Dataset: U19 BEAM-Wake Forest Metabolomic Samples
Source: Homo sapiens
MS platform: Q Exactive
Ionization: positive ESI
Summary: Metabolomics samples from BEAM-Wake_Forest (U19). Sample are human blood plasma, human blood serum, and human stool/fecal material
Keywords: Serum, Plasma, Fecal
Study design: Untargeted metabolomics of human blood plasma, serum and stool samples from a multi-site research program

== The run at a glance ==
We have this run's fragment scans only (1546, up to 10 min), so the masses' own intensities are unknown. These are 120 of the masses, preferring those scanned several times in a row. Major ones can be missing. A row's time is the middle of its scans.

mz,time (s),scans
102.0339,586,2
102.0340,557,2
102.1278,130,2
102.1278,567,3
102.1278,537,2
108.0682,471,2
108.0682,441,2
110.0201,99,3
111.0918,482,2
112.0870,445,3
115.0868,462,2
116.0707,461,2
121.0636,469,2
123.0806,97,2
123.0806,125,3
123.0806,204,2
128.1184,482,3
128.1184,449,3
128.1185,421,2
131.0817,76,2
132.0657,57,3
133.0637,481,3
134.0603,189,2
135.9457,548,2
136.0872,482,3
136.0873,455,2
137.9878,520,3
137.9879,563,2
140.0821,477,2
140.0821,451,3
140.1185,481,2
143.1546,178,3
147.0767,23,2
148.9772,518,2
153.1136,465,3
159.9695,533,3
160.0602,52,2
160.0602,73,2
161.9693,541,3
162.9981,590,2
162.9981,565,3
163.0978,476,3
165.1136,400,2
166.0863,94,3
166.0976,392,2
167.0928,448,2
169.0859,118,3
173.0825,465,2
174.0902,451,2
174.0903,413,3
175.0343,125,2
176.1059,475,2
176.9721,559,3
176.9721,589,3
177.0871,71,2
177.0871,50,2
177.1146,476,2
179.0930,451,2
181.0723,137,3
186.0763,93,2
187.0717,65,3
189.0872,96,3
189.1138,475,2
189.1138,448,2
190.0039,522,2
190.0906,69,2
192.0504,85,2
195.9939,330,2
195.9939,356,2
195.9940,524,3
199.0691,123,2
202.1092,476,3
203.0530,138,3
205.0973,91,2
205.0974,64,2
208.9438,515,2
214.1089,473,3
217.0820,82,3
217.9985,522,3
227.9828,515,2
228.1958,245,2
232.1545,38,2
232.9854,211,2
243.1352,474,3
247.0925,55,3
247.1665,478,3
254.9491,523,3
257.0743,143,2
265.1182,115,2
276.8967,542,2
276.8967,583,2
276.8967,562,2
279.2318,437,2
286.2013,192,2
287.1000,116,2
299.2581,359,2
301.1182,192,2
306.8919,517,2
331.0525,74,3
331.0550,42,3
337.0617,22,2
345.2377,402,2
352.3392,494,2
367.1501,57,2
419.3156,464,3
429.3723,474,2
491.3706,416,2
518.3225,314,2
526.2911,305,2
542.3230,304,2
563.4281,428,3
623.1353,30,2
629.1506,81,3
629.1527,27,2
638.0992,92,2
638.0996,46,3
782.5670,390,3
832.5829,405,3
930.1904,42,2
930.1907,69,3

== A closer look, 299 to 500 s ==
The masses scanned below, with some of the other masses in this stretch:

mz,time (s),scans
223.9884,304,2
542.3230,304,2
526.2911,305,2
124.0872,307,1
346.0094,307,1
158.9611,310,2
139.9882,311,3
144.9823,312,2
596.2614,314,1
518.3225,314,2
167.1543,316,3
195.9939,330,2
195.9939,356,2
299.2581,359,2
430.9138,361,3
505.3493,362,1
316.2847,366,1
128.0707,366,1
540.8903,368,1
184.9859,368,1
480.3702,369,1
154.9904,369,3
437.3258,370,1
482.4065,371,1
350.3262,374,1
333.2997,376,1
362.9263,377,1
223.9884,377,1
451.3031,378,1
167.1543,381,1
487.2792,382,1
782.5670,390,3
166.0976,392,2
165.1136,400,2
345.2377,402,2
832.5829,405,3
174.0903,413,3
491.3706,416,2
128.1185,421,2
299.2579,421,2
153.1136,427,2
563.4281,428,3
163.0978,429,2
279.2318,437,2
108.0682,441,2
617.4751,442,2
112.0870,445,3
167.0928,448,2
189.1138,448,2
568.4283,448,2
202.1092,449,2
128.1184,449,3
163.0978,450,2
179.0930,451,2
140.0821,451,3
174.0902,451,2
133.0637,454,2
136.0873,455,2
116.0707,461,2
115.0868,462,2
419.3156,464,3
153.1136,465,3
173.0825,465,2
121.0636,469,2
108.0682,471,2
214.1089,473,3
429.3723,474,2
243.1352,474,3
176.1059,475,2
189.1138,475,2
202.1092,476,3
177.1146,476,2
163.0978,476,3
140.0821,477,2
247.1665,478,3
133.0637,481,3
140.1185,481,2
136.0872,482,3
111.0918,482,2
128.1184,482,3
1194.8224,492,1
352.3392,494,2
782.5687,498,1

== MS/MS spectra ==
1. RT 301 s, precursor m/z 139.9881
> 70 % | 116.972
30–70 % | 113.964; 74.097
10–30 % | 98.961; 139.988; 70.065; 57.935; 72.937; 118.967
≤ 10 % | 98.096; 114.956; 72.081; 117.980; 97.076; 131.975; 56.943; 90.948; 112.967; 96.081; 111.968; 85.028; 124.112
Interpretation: Reads as inorganic or metal-containing ion.

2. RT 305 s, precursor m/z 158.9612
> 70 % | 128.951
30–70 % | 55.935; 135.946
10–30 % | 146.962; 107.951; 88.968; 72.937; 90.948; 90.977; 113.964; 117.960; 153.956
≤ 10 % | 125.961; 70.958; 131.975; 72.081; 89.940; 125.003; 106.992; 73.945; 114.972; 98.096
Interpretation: Reads as inorganic or metal-containing ion.

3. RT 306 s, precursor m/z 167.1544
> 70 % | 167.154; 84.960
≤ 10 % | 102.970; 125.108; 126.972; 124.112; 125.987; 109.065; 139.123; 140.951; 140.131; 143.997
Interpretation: Best ion formula, uncertain: C10H19N2+. This spectrum alone may not be enough to confirm it.

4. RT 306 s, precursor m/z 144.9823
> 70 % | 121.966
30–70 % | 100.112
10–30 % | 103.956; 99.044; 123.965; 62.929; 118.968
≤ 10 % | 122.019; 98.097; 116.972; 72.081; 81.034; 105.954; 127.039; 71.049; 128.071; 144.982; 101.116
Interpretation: Reads as inorganic or metal-containing ion. This scan alone may not settle the call.

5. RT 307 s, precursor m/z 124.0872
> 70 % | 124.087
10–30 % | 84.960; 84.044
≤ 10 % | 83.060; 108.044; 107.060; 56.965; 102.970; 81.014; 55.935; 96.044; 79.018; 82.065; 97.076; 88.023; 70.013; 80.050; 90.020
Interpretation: Best ion formula, uncertain: C6H10N3+. This spectrum alone may not be enough to confirm it.

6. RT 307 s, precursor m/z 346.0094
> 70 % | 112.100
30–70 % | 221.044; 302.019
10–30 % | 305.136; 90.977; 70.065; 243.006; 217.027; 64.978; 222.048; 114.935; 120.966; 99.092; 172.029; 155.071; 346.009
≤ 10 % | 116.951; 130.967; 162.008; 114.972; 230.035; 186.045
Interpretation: Reads as iron adduct ion (FeC10H14N2O8+).

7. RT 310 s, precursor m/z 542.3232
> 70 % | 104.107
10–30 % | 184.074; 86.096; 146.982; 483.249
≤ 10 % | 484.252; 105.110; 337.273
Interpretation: Ion C26H50NNaO7P+, likely [M+Na]+ of C26H50NO7P; structure open. Class: Glycerophospholipids.
Annotated peaks: m/z 483.249 C23H41NaO7P+ loss of C3H9N; m/z 146.982 C2H5NaO4P+; m/z 104.107 C5H14NO+; m/z 86.096 C5H12N+

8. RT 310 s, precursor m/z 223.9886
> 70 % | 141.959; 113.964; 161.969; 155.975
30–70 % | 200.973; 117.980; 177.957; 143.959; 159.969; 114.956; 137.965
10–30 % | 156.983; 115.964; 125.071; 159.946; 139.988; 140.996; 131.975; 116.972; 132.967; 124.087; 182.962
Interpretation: Reads as inorganic or metal-containing ion.

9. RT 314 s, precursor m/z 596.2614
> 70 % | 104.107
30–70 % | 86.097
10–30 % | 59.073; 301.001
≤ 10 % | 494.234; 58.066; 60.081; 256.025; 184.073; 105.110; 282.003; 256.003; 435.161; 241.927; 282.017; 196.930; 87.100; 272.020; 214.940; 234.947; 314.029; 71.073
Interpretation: Low-mass fragments fit 104.107 C5H14NO+, 86.097 C5H12N+, 60.081 C3H10N+, 58.066 C3H8N+. No confident formula. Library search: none.

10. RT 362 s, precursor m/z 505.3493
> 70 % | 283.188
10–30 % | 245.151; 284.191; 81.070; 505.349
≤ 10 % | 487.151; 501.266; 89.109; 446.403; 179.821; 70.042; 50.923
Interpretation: Ion C28H50NaO6+, likely [M+Na]+ of C28H50O6; structure open. This ion alone may not settle the call.
Annotated peaks: m/z 505.349 C28H50NaO6+ precursor; m/z 283.188 C14H28NaO4+; m/z 245.151 C14H22NaO2+; m/z 81.070 C6H9+

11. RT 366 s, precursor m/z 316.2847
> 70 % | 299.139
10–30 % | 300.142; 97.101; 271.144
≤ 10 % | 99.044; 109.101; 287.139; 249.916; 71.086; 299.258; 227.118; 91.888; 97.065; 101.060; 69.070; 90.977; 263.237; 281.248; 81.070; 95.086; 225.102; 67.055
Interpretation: Ion C18H38NO3+, likely [M+NH4]+ of C18H34O3; structure open. Much of the strong signal is not assigned to this ion.

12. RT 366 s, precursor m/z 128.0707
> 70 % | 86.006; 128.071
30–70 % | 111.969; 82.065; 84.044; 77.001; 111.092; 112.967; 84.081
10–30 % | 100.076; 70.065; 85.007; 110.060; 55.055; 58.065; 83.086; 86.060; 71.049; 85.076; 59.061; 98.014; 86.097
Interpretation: Best ion formula, uncertain: C6H10NO2+.

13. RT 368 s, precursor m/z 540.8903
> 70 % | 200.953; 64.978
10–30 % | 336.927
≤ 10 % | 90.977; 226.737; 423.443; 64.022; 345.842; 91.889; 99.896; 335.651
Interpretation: Reads as inorganic or metal-containing ion.

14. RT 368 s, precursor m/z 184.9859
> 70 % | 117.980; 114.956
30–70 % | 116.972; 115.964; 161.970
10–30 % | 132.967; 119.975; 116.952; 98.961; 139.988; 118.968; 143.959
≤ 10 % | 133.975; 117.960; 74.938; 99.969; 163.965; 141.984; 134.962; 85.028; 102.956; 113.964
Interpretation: Reads as inorganic or metal-containing ion.

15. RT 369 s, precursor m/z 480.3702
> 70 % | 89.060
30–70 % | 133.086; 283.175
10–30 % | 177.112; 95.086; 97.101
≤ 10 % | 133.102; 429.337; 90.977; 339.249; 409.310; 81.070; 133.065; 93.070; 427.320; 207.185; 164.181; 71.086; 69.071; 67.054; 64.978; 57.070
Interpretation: Low-mass fragments fit 133.102 C10H13+, 133.086 C6H13O3+, 97.101 C7H13+, 95.086 C7H11+, 93.070 C7H9+, 89.060 C4H9O2+, 81.070 C6H9+, 71.086 C5H11+, 67.054 C5H7+, 57.070 C4H9+. No confident formula. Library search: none.

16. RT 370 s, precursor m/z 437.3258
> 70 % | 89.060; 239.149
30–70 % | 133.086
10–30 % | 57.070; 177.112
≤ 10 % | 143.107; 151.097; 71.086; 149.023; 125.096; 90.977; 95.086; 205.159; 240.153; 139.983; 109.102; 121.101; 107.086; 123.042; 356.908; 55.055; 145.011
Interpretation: Best ion formula, uncertain: C26H45O5+. This ion alone may not settle the call.
Annotated peaks: m/z 205.159 C14H21O+; m/z 151.097 C6H15O4+; m/z 149.023 C8H5O3+; m/z 143.107 C8H15O2+; m/z 125.096 C8H13O+; m/z 121.101 C9H13+; m/z 109.102 C8H13+; m/z 107.086 C8H11+; m/z 95.086 C7H11+; m/z 71.086 C5H11+; m/z 57.070 C4H9+

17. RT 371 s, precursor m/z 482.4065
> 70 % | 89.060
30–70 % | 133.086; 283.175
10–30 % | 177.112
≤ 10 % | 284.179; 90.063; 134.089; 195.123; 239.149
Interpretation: Ion C25H56NO7+, likely [M+NH4]+ of C25H52O7; structure open.
Possible structures for C25H52O7 [M+NH4]+ (probability): CCCCCCCCCCCCCOCCOCCOCCOCCOCCOCCO 0.27; CCCCCCCCCCCC(C)OCCOCCOCCOCCOCCOCCO (in silico) 0.08; other 0.65
Annotated peaks: m/z 283.175 C12H27O7+

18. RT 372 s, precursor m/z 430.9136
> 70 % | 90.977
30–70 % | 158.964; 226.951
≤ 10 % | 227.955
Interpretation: Reads as salt cluster ion.

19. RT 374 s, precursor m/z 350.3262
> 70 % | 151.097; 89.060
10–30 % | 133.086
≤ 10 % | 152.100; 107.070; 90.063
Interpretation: Tentatively 2-[2-(2-tridecoxyethoxy)ethoxy]ethanol, CCCCCCCCCCCCCOCCOCCOCCO or a related isomer (C19H40O4, [M+NH4]+). Class: Organooxygen compounds.
Annotated peaks: m/z 151.097 C6H15O4+

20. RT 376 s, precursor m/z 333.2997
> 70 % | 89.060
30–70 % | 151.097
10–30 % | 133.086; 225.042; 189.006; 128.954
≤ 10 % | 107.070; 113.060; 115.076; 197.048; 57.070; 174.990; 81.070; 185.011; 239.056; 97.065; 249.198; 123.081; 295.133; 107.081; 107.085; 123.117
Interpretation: Elutes with scan 19, and together they fit one molecule, C19H40O4, as [M+NH4]+ there and [M+H]+ here. Tentatively 2-[2-(2-tridecoxyethoxy)ethoxy]ethanol, CCCCCCCCCCCCCOCCOCCOCCO or a related isomer (C19H40O4, [M+H]+). Class: Organooxygen compounds.
Annotated peaks: m/z 151.097 C6H15O4+; m/z 123.117 C9H15+; m/z 123.081 C8H11O+; m/z 115.076 C6H11O2+; m/z 113.060 C6H9O2+; m/z 107.085 C8H11+; m/z 107.070 C4H11O3+; m/z 97.065 C6H9O+; m/z 81.070 C6H9+; m/z 57.070 C4H9+

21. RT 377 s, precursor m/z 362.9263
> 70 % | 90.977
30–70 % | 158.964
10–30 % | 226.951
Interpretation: Reads as salt cluster ion.

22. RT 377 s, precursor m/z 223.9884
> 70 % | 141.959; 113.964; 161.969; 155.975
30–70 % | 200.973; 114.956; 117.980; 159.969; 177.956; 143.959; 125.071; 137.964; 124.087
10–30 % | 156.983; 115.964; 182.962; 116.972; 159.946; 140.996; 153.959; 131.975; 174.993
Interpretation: Reads as inorganic or metal-containing ion.

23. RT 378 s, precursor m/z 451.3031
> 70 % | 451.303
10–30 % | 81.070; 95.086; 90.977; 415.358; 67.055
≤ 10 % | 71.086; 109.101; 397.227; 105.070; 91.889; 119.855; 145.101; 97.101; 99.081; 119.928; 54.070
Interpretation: Best ion formula, uncertain: C24H44NaO6+. This scan alone may not settle the call.
Annotated peaks: m/z 451.303 C24H44NaO6+ precursor; m/z 145.101 C11H13+; m/z 109.101 C8H13+; m/z 105.070 C8H9+; m/z 99.081 C6H11O+; m/z 97.101 C7H13+; m/z 95.086 C7H11+; m/z 81.070 C6H9+; m/z 71.086 C5H11+; m/z 67.055 C5H7+

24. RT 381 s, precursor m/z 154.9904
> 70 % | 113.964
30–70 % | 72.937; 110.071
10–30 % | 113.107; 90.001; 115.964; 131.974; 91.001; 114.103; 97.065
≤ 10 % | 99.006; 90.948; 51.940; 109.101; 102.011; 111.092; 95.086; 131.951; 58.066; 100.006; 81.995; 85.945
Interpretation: Reads as iron adduct ion (FeC4H7N2O+).

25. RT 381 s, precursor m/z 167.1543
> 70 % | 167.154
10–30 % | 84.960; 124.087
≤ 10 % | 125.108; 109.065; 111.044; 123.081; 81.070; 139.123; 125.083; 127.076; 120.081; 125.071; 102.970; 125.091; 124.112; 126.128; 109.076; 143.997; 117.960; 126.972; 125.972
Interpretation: Best ion formula, uncertain: C10H19N2+. This spectrum alone may not be enough to confirm it.

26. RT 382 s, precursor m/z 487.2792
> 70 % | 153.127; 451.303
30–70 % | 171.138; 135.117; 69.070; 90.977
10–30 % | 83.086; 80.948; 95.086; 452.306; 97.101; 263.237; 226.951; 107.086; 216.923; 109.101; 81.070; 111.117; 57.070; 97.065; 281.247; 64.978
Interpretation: Losses from the precursor: HCl to 451.303. Low-mass fragments fit 171.138 C10H19O2+, 153.127 C10H17O+, 135.117 C10H15+, 111.117 C8H15+, 109.101 C8H13+, 107.086 C8H11+, 97.101 C7H13+, 97.065 C6H9O+, 95.086 C7H11+, 83.086 C6H11+, 81.070 C6H9+, 69.070 C5H9+, 57.070 C4H9+. No confident formula. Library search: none.

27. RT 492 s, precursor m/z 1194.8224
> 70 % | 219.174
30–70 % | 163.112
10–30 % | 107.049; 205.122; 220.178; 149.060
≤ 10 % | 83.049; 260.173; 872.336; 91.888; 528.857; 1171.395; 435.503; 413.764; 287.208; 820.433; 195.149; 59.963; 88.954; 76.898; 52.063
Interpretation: Low-mass fragments fit 163.112 C11H15O+, 107.049 C7H7O+, 83.049 C5H7O+. No confident formula. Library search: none.

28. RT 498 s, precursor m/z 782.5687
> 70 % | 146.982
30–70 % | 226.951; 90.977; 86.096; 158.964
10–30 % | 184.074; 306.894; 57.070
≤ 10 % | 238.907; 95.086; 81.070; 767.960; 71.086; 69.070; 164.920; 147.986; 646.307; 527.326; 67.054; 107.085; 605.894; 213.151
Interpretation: Tentatively the lipid PC 34:1 (C42H82NO8P, [M+Na]+).
Annotated peaks: m/z 146.982 C2H5NaO4P+; m/z 107.085 C8H11+; m/z 95.086 C7H11+; m/z 86.096 C5H12N+; m/z 81.070 C6H9+; m/z 71.086 C5H11+; m/z 69.070 C5H9+; m/z 67.054 C5H7+; m/z 57.070 C4H9+

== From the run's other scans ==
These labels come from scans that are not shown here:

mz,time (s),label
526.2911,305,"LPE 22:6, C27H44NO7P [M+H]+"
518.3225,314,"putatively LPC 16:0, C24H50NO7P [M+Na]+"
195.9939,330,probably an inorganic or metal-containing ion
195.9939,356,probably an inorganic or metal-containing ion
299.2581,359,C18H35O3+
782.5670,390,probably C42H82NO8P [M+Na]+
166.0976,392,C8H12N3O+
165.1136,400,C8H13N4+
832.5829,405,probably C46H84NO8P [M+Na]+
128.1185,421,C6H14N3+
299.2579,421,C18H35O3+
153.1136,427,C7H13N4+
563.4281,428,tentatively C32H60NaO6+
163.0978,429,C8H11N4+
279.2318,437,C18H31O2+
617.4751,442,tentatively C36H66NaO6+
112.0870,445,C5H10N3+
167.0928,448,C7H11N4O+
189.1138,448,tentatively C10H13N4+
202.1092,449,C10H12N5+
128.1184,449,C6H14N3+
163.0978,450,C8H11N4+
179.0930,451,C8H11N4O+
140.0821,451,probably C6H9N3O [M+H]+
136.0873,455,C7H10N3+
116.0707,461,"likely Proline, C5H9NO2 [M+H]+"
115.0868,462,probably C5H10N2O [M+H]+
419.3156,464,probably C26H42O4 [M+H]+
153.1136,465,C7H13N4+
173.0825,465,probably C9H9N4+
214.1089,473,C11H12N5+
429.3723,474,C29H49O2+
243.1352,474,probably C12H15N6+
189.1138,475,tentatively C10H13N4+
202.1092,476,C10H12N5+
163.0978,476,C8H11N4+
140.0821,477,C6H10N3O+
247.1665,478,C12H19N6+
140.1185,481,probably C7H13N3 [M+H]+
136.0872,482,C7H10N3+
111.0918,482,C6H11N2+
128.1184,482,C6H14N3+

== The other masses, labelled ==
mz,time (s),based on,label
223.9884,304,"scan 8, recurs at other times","probably an inorganic or metal-containing ion (perhaps background, or a peak's tail)"
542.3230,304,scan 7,probably C26H50NO7P [M+Na]+
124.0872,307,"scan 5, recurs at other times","tentatively C6H10N3+ (perhaps background, or a peak's tail)"
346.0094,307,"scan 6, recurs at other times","probably an iron adduct ion (perhaps background, or a peak's tail)"
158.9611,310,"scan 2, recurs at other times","probably an inorganic or metal-containing ion (perhaps background, or a peak's tail)"
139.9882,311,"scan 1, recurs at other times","probably an inorganic or metal-containing ion (perhaps background, or a peak's tail)"
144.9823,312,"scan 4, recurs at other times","probably an inorganic or metal-containing ion (perhaps background, or a peak's tail)"
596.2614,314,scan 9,no label
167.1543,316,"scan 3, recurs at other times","tentatively C10H19N2+ (perhaps background, or a peak's tail)"
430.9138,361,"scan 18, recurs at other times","probably a salt cluster ion (perhaps background, or a peak's tail)"
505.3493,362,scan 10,probably C28H50O6 [M+Na]+
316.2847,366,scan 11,probably C18H34O3 [M+NH4]+ (the spectrum may be mixed)
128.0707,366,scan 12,tentatively C6H10NO2+
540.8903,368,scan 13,probably an inorganic or metal-containing ion
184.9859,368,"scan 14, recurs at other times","probably an inorganic or metal-containing ion (perhaps background, or a peak's tail)"
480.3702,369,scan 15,no label
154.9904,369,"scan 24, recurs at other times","probably an iron adduct ion (perhaps background, or a peak's tail)"
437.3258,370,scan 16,tentatively C26H45O5+
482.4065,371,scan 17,"probably C25H52O7 [M+NH4]+, in a PEG-type series, so probably a contaminant"
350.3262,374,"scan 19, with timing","probably [M+NH4]+ of the molecule that gives 333.2997 (tentatively 2-[2-(2-tridecoxyethoxy)ethoxy]ethanol or an isomer), usually a lab contaminant"
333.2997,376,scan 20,"tentatively 2-[2-(2-tridecoxyethoxy)ethoxy]ethanol or an isomer, C19H40O4 [M+H]+, usually a lab contaminant"
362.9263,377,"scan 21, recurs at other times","probably a salt cluster ion (perhaps background, or a peak's tail)"
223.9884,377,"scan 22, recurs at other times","probably an inorganic or metal-containing ion (perhaps background, or a peak's tail)"
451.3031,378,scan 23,tentatively C24H44NaO6+
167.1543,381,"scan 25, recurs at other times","tentatively C10H19N2+ (perhaps background, or a peak's tail)"
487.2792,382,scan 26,no label
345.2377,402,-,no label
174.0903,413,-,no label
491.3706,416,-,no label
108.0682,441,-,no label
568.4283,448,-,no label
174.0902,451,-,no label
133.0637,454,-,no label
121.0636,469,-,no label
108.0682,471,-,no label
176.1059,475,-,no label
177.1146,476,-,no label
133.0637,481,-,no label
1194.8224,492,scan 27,no label
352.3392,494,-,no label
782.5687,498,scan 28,"tentatively PC 34:1, C42H82NO8P [M+Na]+"

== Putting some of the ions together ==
- At 376 s, 2 masses probably come from one molecule, tentatively 2-[2-(2-tridecoxyethoxy)ethoxy]ethanol or an isomer (C19H40O4), usually a lab contaminant: 333.2997 [M+H]+ and 350.3262 [M+NH4]+.